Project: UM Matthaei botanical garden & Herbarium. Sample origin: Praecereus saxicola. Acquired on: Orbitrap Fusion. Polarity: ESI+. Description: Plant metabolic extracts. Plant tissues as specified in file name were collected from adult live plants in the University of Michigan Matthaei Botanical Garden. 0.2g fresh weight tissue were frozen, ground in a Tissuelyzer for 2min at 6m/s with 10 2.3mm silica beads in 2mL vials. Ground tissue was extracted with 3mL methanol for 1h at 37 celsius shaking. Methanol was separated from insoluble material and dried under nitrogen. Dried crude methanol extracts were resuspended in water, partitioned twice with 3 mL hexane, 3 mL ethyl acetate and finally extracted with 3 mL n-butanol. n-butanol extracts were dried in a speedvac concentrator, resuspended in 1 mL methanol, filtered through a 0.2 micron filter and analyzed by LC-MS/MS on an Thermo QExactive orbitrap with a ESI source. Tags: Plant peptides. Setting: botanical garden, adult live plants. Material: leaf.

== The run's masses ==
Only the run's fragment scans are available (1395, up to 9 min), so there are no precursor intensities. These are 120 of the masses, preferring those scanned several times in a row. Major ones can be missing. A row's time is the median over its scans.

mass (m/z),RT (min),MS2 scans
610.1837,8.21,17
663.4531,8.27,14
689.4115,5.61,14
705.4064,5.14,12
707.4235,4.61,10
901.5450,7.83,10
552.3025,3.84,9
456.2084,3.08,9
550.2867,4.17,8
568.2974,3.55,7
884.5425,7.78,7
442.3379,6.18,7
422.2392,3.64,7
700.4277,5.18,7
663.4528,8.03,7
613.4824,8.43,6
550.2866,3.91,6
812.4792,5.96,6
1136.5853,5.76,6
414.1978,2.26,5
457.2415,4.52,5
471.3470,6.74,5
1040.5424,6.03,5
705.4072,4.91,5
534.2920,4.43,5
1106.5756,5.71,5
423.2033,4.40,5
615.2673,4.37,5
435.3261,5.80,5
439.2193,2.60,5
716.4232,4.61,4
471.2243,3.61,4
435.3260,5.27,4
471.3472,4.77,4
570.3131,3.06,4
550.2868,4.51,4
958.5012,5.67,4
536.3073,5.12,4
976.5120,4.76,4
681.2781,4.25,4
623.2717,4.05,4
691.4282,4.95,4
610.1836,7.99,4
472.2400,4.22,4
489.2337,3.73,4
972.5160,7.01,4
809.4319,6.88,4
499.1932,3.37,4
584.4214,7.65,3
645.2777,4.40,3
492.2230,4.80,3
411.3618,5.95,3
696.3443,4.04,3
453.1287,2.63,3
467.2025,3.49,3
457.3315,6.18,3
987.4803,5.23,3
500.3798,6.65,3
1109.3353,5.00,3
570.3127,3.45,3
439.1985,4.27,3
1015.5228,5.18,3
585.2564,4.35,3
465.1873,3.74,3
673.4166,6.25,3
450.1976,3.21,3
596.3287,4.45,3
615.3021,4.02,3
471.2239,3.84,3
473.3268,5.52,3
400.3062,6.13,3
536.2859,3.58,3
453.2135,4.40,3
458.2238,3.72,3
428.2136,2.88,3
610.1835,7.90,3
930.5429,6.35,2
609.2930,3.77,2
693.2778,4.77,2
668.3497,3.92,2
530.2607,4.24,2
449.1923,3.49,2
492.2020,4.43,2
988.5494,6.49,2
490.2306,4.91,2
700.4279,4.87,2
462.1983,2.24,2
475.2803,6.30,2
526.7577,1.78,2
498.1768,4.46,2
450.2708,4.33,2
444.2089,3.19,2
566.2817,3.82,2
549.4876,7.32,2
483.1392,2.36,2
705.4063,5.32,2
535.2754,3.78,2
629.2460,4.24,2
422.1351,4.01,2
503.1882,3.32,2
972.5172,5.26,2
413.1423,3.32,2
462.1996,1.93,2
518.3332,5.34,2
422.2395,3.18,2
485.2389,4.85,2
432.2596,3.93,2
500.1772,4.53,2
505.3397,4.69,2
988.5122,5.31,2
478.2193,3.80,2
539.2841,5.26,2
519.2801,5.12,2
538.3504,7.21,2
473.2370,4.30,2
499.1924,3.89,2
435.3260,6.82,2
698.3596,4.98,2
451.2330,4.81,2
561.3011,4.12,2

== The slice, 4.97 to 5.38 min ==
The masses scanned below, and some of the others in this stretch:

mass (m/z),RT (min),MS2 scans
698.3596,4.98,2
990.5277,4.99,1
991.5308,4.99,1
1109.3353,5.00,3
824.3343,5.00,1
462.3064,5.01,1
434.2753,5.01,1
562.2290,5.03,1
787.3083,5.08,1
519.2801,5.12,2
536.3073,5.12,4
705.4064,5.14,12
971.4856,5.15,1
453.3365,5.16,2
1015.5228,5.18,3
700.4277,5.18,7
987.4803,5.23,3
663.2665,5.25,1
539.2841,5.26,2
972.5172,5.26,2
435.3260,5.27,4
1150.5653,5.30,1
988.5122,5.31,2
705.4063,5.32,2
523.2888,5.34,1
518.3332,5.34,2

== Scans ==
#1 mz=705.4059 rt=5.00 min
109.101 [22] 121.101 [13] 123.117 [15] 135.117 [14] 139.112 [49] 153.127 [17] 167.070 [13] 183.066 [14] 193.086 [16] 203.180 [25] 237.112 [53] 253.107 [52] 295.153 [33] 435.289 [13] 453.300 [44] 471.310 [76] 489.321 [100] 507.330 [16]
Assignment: Low-mass fragments fit 153.127 C10H17O+, 139.112 C9H15O+, 135.117 C10H15+, 123.117 C9H15+, 121.101 C9H13+, 109.101 C8H13+.

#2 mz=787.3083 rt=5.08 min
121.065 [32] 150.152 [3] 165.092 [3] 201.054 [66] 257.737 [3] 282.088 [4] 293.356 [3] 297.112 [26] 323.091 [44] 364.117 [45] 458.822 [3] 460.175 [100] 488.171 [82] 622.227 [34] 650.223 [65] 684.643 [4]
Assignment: Likely formula C42H46N2O13 ([M+H]+, ion C42H47N2O13+). Estimated probability 0.96. Likely class: Lignan glycosides.
Assigned peaks:
121.065 C8H9O+
201.054 C12H9O3+
297.112 C18H17O4+
323.091 C19H15O5+
364.117 C21H18NO5+
460.175 C27H26NO6+
488.171 C28H26NO7+
622.227 C33H36NO11+ (loss of C9H11NO2)
650.223 C34H36NO12+ (loss of C8H11NO)

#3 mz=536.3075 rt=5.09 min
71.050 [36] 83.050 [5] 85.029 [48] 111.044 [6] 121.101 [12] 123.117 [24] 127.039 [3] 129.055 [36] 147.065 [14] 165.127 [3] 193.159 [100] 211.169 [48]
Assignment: Likely formula C25H42O11 ([M+NH4]+, ion C25H46NO11+). Estimated probability 0.97.
Assigned peaks:
71.050 C4H7O+
83.050 C5H7O+
85.029 C4H5O2+
111.044 C6H7O2+
121.101 C9H13+
123.117 C9H15+
129.055 C6H9O3+
147.065 C6H11O4+
193.159 C13H21O+
211.169 C13H23O2+

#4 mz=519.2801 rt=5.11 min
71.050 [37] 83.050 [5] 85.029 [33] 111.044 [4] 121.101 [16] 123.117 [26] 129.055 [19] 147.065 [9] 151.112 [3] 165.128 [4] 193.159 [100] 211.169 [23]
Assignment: Elutes with scan 3, and the two masses fit one molecule, C25H42O11, as [M+NH4]+ there and [M+H]+ here. That would make the ion C25H43O11+.
Assigned peaks:
71.050 C4H7O+
83.050 C5H7O+
85.029 C4H5O2+
111.044 C6H7O2+
121.101 C9H13+
123.117 C9H15+
129.055 C6H9O3+
147.065 C6H11O4+
165.128 C11H17O+
193.159 C13H21O+
211.169 C13H23O2+

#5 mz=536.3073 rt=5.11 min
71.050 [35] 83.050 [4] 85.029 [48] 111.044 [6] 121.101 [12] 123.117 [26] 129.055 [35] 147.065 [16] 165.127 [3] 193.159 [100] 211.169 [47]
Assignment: Likely formula C25H42O11 ([M+NH4]+, ion C25H46NO11+). Estimated probability 0.97.
Assigned peaks:
71.050 C4H7O+
83.050 C5H7O+
85.029 C4H5O2+
111.044 C6H7O2+
121.101 C9H13+
123.117 C9H15+
129.055 C6H9O3+
147.065 C6H11O4+
193.159 C13H21O+
211.169 C13H23O2+

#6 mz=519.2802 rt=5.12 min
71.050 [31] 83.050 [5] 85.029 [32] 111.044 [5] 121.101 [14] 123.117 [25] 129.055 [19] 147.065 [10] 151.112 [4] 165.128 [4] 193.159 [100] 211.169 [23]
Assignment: Elutes with scan 3, and together they fit one molecule, C25H42O11, as [M+NH4]+ there and [M+H]+ here. That would make the ion C25H43O11+.
Assigned peaks:
71.050 C4H7O+
83.050 C5H7O+
85.029 C4H5O2+
111.044 C6H7O2+
121.101 C9H13+
123.117 C9H15+
129.055 C6H9O3+
147.065 C6H11O4+
165.128 C11H17O+
193.159 C13H21O+
211.169 C13H23O2+

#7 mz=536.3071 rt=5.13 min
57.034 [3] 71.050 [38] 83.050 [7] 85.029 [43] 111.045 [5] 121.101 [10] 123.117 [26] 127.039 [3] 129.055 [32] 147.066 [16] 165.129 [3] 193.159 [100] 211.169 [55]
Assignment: Likely formula C25H42O11 ([M+NH4]+, ion C25H46NO11+). Estimated probability 0.97.
Assigned peaks:
71.050 C4H7O+
83.050 C5H7O+
85.029 C4H5O2+
111.045 C6H7O2+
121.101 C9H13+
123.117 C9H15+
129.055 C6H9O3+
147.066 C6H11O4+
193.159 C13H21O+
211.169 C13H23O2+

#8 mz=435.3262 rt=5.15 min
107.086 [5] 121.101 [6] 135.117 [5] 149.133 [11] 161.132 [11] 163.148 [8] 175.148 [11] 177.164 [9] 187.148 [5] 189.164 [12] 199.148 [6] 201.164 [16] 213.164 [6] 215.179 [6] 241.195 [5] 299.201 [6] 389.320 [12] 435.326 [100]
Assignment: The ion is C30H43O2+. Estimated probability 1.00. Likely class: Prenol lipids.
Assigned peaks:
107.086 C8H11+
121.101 C9H13+
135.117 C10H15+
149.133 C11H17+
161.132 C12H17+
163.148 C12H19+
175.148 C13H19+
177.164 C13H21+
187.148 C14H19+
189.164 C14H21+
199.148 C15H19+
201.164 C15H21+
213.164 C16H21+
215.179 C16H23+
241.195 C18H25+ (loss of C12H18O2)
299.201 C20H27O2+ (loss of C10H16)
389.320 C29H41+ (loss of CH2O2)
435.326 C30H43O2+ (precursor)

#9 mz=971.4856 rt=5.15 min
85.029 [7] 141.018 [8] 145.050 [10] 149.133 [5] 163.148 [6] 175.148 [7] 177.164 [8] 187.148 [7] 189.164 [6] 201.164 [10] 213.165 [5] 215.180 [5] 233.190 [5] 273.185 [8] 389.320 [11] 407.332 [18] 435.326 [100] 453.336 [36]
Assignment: The ion is C48H75O20+. Estimated probability 0.99.
Assigned peaks:
85.029 C4H5O2+
141.018 C6H5O4+
145.050 C6H9O4+
149.133 C11H17+
163.148 C12H19+
175.148 C13H19+
177.164 C13H21+
187.148 C14H19+
189.164 C14H21+
201.164 C15H21+
213.165 C16H21+
215.180 C16H23+
233.190 C16H25O+
273.185 C18H25O2+
389.320 C29H41+
407.332 C29H43O+
435.326 C30H43O2+
453.336 C30H45O3+

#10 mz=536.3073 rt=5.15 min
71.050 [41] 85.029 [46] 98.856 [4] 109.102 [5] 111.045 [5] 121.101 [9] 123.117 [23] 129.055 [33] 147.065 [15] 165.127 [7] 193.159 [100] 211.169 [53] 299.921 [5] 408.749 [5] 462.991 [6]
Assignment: Likely formula C25H42O11 ([M+NH4]+, ion C25H46NO11+). Estimated probability 0.97.
Assigned peaks:
71.050 C4H7O+
85.029 C4H5O2+
109.102 C8H13+
111.045 C6H7O2+
121.101 C9H13+
123.117 C9H15+
129.055 C6H9O3+
147.065 C6H11O4+
165.127 C11H17O+
193.159 C13H21O+
211.169 C13H23O2+

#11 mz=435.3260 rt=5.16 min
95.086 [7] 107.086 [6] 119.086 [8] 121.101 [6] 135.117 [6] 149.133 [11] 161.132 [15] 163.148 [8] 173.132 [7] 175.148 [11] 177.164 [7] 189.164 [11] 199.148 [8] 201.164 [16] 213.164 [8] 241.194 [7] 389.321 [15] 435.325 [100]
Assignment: The ion is C30H43O2+. Estimated probability 1.00. Likely class: Prenol lipids.
Assigned peaks:
95.086 C7H11+
107.086 C8H11+
119.086 C9H11+
121.101 C9H13+
135.117 C10H15+
149.133 C11H17+
161.132 C12H17+
163.148 C12H19+
173.132 C13H17+
175.148 C13H19+
177.164 C13H21+
189.164 C14H21+
199.148 C15H19+
201.164 C15H21+
213.164 C16H21+
241.194 C18H25+ (loss of C12H18O2)
389.321 C29H41+ (loss of CH2O2)
435.325 C30H43O2+ (precursor)

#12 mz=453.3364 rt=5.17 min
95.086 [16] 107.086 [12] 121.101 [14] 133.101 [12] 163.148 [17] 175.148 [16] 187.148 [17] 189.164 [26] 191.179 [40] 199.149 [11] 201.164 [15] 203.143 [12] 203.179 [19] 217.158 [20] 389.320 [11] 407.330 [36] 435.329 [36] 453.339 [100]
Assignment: The ion is C30H45O3+. Estimated probability 1.00. Likely class: Prenol lipids.
Assigned peaks:
95.086 C7H11+
107.086 C8H11+
121.101 C9H13+
133.101 C10H13+
163.148 C12H19+
175.148 C13H19+
187.148 C14H19+
189.164 C14H21+
191.179 C14H23+
199.149 C15H19+
201.164 C15H21+
203.143 C14H19O+
203.179 C15H23+
217.158 C15H21O+
389.320 C29H41+ (loss of CH2O2 + H2O)
407.330 C29H43O+ (loss of CH2O2)
453.339 C30H45O3+ (precursor)

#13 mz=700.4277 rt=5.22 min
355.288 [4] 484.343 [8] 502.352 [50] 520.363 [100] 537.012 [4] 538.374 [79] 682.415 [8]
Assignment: Ion C36H53F3N9O2+; neutral C36H52F3N9O2, RDBE 14; structure open.
Assigned peaks:
520.363 C29H45F3N5+ (loss of C7H8N4O2)
538.374 C29H47F3N5O+ (loss of C7H6N4O)
682.415 C36H51F3N9O+ (loss of H2O)

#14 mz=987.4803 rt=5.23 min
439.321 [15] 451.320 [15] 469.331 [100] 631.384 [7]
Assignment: Likely formula C48H74O21 ([M+H]+, ion C48H75O21+). Estimated probability 0.82.
Assigned peaks:
439.321 C29H43O3+
451.320 C30H43O3+
469.331 C30H45O4+
631.384 C36H55O9+

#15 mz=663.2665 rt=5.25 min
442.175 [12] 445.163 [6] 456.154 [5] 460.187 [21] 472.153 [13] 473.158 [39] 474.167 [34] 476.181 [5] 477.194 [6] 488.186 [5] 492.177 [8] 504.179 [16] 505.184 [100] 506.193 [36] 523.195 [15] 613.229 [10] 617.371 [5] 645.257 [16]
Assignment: Best ion formula, uncertain: C34H39N4O10+. Estimated probability 0.50.
Assigned peaks:
442.175 C23H26N2O7+•
460.187 C26H26N3O5+
472.153 C28H24O7+•
473.158 C26H23N3O6+•
474.167 C26H24N3O6+ (loss of C8H15NO4)
476.181 C26H26N3O6+ (loss of C8H13NO4)
488.186 C32H26NO4+
492.177 C26H26N3O7+ (loss of C8H13NO3)
504.179 C29H28O8+•
505.184 C27H27N3O7+•
506.193 C27H28N3O7+ (loss of C7H11NO3)
613.229 C33H33N4O8+
645.257 C34H37N4O9+ (loss of H2O)

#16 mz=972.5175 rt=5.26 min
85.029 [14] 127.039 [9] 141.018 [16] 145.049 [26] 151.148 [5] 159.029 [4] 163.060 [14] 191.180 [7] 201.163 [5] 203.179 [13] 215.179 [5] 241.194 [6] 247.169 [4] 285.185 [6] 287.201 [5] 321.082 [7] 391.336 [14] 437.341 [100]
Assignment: Likely formula C48H74O19 ([M+NH4]+, ion C48H78NO19+). Estimated probability 0.97.
Assigned peaks:
85.029 C4H5O2+
127.039 C6H7O3+
141.018 C6H5O4+
145.049 C6H9O4+
151.148 C11H19+
159.029 C6H7O5+
163.060 C6H11O5+
191.180 C14H23+
201.163 C15H21+
203.179 C15H23+
215.179 C16H23+
241.194 C18H25+
247.169 C16H23O2+
285.185 C19H25O2+
287.201 C19H27O2+
321.082 C12H17O10+
391.336 C29H43+
437.341 C30H45O2+

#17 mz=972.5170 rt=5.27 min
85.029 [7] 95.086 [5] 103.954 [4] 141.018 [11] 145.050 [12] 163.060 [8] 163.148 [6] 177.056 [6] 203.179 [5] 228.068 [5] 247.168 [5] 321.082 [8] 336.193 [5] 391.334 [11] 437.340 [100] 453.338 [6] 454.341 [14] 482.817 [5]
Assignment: Likely formula C48H74O19 ([M+NH4]+, ion C48H78NO19+). Estimated probability 0.93.
Assigned peaks:
85.029 C4H5O2+
95.086 C7H11+
141.018 C6H5O4+
145.050 C6H9O4+
163.060 C6H11O5+
163.148 C12H19+
203.179 C15H23+
321.082 C12H17O10+
437.340 C30H45O2+
Structure candidates for C48H74O19 [M+NH4]+, most likely first:
6% CC1(C)CC(=O)C2(C)CCC3(C)C(=CCC4C5(C)CCC(OC6OC(C(=O)O)C(O)C(O)C6OC6OC(CO)C(O)C(O)C6OC6OC(CO)C(O)C(O)C6O)C(C)(C=O)C5CCC43C)C2C1
6% CC1(C)CCC2(C(=O)OC3OC(CO)C(O)C(O)C3O)CCC3(C)C(=C2C1)C=CC1C2(C)CCC(OC4OC(C(=O)O)C(O)C(OC5OC(CO)C(O)C(O)C5O)C4O)C(C)(C)C2CCC13C (in silico)
88% something else

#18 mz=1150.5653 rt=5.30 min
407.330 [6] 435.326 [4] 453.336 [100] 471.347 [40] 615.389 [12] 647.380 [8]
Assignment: Likely formula C54H84O25 ([M+NH4]+, ion C54H88NO25+). This scan alone may not settle the call. Estimated probability 0.88.
Assigned peaks:
407.330 C29H43O+
453.336 C30H45O3+
471.347 C30H47O4+
647.380 C36H55O10+

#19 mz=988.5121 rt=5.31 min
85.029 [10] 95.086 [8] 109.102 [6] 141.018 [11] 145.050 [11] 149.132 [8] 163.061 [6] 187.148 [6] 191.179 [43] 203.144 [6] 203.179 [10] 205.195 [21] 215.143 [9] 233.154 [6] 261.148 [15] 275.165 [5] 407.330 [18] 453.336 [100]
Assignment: Likely CC1(C)CC2C3=CCC4C5(C)CCC(OC6OC(C(=O)O)C(O)C(O)C6OC6OC(CO)C(O)C(O)C6O)C(C)(C)C5CCC4(C)C3(C)C=CC2(C(=O)O)CC1OC1OC(CO)C(O)C(O)C1O or a close isomer (C48H74O20, [M+NH4]+). Estimated probability 0.77.
Assigned peaks:
85.029 C4H5O2+
95.086 C7H11+
109.102 C8H13+
141.018 C6H5O4+
145.050 C6H9O4+
149.132 C11H17+
163.061 C6H11O5+
187.148 C14H19+
191.179 C14H23+
203.179 C15H23+
205.195 C15H25+
215.143 C15H19O+
233.154 C15H21O2+
261.148 C16H21O3+
275.165 C17H23O3+
407.330 C29H43O+
453.336 C30H45O3+

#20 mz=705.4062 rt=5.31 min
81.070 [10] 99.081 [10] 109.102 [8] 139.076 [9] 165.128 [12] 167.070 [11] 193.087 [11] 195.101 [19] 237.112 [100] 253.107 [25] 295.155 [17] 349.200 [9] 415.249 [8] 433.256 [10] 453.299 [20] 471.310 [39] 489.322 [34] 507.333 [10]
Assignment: Low-mass fragments fit 167.070 C9H11O3+, 165.128 C11H17O+, 139.076 C8H11O2+, 109.102 C8H13+, 99.081 C6H11O+, 81.070 C6H9+.

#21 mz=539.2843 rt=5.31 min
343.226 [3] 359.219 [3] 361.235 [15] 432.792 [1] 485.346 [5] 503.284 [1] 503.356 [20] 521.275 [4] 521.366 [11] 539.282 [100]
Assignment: Best ion formula, uncertain: C26H44NaO10+. This scan alone may not settle the call.

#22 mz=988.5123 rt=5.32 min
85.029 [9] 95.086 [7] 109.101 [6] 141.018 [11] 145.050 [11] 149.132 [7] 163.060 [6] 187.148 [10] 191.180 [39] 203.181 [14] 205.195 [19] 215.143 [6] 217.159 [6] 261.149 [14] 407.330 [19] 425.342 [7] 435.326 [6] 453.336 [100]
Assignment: Likely CC1(C)CC2C3=CCC4C5(C)CCC(OC6OC(C(=O)O)C(O)C(O)C6OC6OC(CO)C(O)C(O)C6O)C(C)(C)C5CCC4(C)C3(C)C=CC2(C(=O)O)CC1OC1OC(CO)C(O)C(O)C1O or a close isomer (C48H74O20, [M+NH4]+). Estimated probability 0.77.
Assigned peaks:
85.029 C4H5O2+
95.086 C7H11+
109.101 C8H13+
141.018 C6H5O4+
145.050 C6H9O4+
149.132 C11H17+
163.060 C6H11O5+
187.148 C14H19+
191.180 C14H23+
205.195 C15H25+
215.143 C15H19O+
217.159 C15H21O+
261.149 C16H21O3+
407.330 C29H43O+
425.342 C29H45O2+
435.326 C30H43O2+
453.336 C30H45O3+

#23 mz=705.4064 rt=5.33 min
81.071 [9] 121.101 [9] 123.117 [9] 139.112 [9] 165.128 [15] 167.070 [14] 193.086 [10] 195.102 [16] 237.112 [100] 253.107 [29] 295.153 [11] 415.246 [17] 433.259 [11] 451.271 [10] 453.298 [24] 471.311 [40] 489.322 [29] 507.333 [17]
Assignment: Low-mass fragments fit 167.070 C9H11O3+, 165.128 C11H17O+, 139.112 C9H15O+, 123.117 C9H15+, 121.101 C9H13+.

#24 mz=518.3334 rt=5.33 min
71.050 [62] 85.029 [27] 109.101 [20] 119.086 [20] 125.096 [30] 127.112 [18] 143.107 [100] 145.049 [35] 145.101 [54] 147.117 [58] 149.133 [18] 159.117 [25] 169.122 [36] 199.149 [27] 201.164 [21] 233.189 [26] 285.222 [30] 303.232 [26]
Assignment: Best ion formula, uncertain: C26H48NO9+. This scan alone may not settle the call. Estimated probability 0.68.
Assigned peaks:
71.050 C4H7O+
85.029 C4H5O2+
109.101 C8H13+
119.086 C9H11+
125.096 C8H13O+
127.112 C8H15O+
143.107 C8H15O2+
145.049 C6H9O4+
145.101 C11H13+
147.117 C11H15+
149.133 C11H17+
159.117 C12H15+
169.122 C10H17O2+
199.149 C15H19+
201.164 C15H21+
233.189 C16H25O+

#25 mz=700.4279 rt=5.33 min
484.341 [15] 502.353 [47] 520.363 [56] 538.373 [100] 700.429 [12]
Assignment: Formula candidates: C36H62NO12+ 0.15.

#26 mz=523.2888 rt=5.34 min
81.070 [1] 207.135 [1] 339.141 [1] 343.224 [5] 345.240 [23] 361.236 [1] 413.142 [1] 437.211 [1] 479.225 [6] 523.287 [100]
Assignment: Likely formula C26H44O9 ([M+Na]+, ion C26H44NaO9+). This scan alone may not settle the call. Estimated probability 0.84.
Assigned peaks:
339.141 C15H24NaO7+ (loss of C11H20O2)
343.224 C20H32NaO3+ (loss of C6H12O6)
345.240 C20H34NaO3+ (loss of C6H10O6)
479.225 C23H36NaO9+ (loss of C3H8)
523.287 C26H44NaO9+ (precursor)

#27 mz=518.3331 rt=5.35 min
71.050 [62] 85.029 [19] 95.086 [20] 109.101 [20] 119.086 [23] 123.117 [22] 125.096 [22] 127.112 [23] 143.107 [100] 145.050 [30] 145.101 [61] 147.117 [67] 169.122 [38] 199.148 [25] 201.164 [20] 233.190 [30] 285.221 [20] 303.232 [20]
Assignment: Appears at about the same time as scan 26, and the two masses fit one molecule, C26H44O9, as [M+Na]+ there and [M+NH4]+ here. So this ion is probably C26H48NO9+.
Assigned peaks:
71.050 C4H7O+
85.029 C4H5O2+
95.086 C7H11+
109.101 C8H13+
119.086 C9H11+
123.117 C9H15+
125.096 C8H13O+
127.112 C8H15O+
143.107 C8H15O2+
145.050 C6H9O4+
145.101 C11H13+
147.117 C11H15+
169.122 C10H17O2+
199.148 C15H19+
201.164 C15H21+
233.190 C16H25O+

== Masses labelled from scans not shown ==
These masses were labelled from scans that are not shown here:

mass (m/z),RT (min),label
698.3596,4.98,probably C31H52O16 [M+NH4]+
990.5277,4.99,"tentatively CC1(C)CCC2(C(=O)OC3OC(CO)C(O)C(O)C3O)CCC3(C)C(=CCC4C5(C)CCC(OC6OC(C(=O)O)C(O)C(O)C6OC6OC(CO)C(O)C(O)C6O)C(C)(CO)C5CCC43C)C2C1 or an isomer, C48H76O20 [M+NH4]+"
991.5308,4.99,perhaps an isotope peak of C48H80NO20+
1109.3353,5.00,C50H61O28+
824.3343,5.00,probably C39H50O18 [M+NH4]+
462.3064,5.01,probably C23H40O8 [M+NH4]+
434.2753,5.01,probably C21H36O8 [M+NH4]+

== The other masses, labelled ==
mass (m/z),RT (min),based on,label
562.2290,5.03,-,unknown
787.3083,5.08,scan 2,probably C42H46N2O13 [M+H]+
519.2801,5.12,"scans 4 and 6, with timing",probably [M+H]+ of the molecule that gives 536.3073 (C25H42O11)
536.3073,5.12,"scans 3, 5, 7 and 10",probably C25H42O11 [M+NH4]+
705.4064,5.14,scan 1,unknown
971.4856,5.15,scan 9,C48H75O20+
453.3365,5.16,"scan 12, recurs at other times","C30H45O3+ (perhaps background, or a peak's tail)"
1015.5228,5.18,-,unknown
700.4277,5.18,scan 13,C36H53F3N9O2+
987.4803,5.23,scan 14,probably C48H74O21 [M+H]+
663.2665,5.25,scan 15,tentatively C34H39N4O10+
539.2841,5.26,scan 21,tentatively C26H44NaO10+
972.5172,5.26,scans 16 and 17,probably C48H74O19 [M+NH4]+
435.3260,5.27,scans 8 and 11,C30H43O2+
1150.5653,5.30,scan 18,probably C54H84O25 [M+NH4]+
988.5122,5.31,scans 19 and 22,"likely CC1(C)CC2C3=CCC4C5(C)CCC(OC6OC(C(=O)O)C(O)C(O)C6OC6OC(CO)C(O)C(O)C6O)C(C)(C)C5CCC4(C)C3(C)C=CC2(C(=O)O)CC1OC1OC(CO)C(O)C(O)C1O or an isomer, C48H74O20 [M+NH4]+"
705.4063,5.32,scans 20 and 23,unknown
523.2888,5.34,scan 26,probably C26H44O9 [M+Na]+
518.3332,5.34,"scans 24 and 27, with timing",probably [M+NH4]+ of the molecule that gives 523.2888 (C26H44O9)

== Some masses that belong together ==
- At 5.12 min, 2 masses probably come from one molecule, C25H42O11: 536.3073 [M+NH4]+ and 519.2801 [M+H]+.
- At 5.34 min, 2 masses probably come from one molecule, C26H44O9: 523.2888 [M+Na]+ and 518.3332 [M+NH4]+.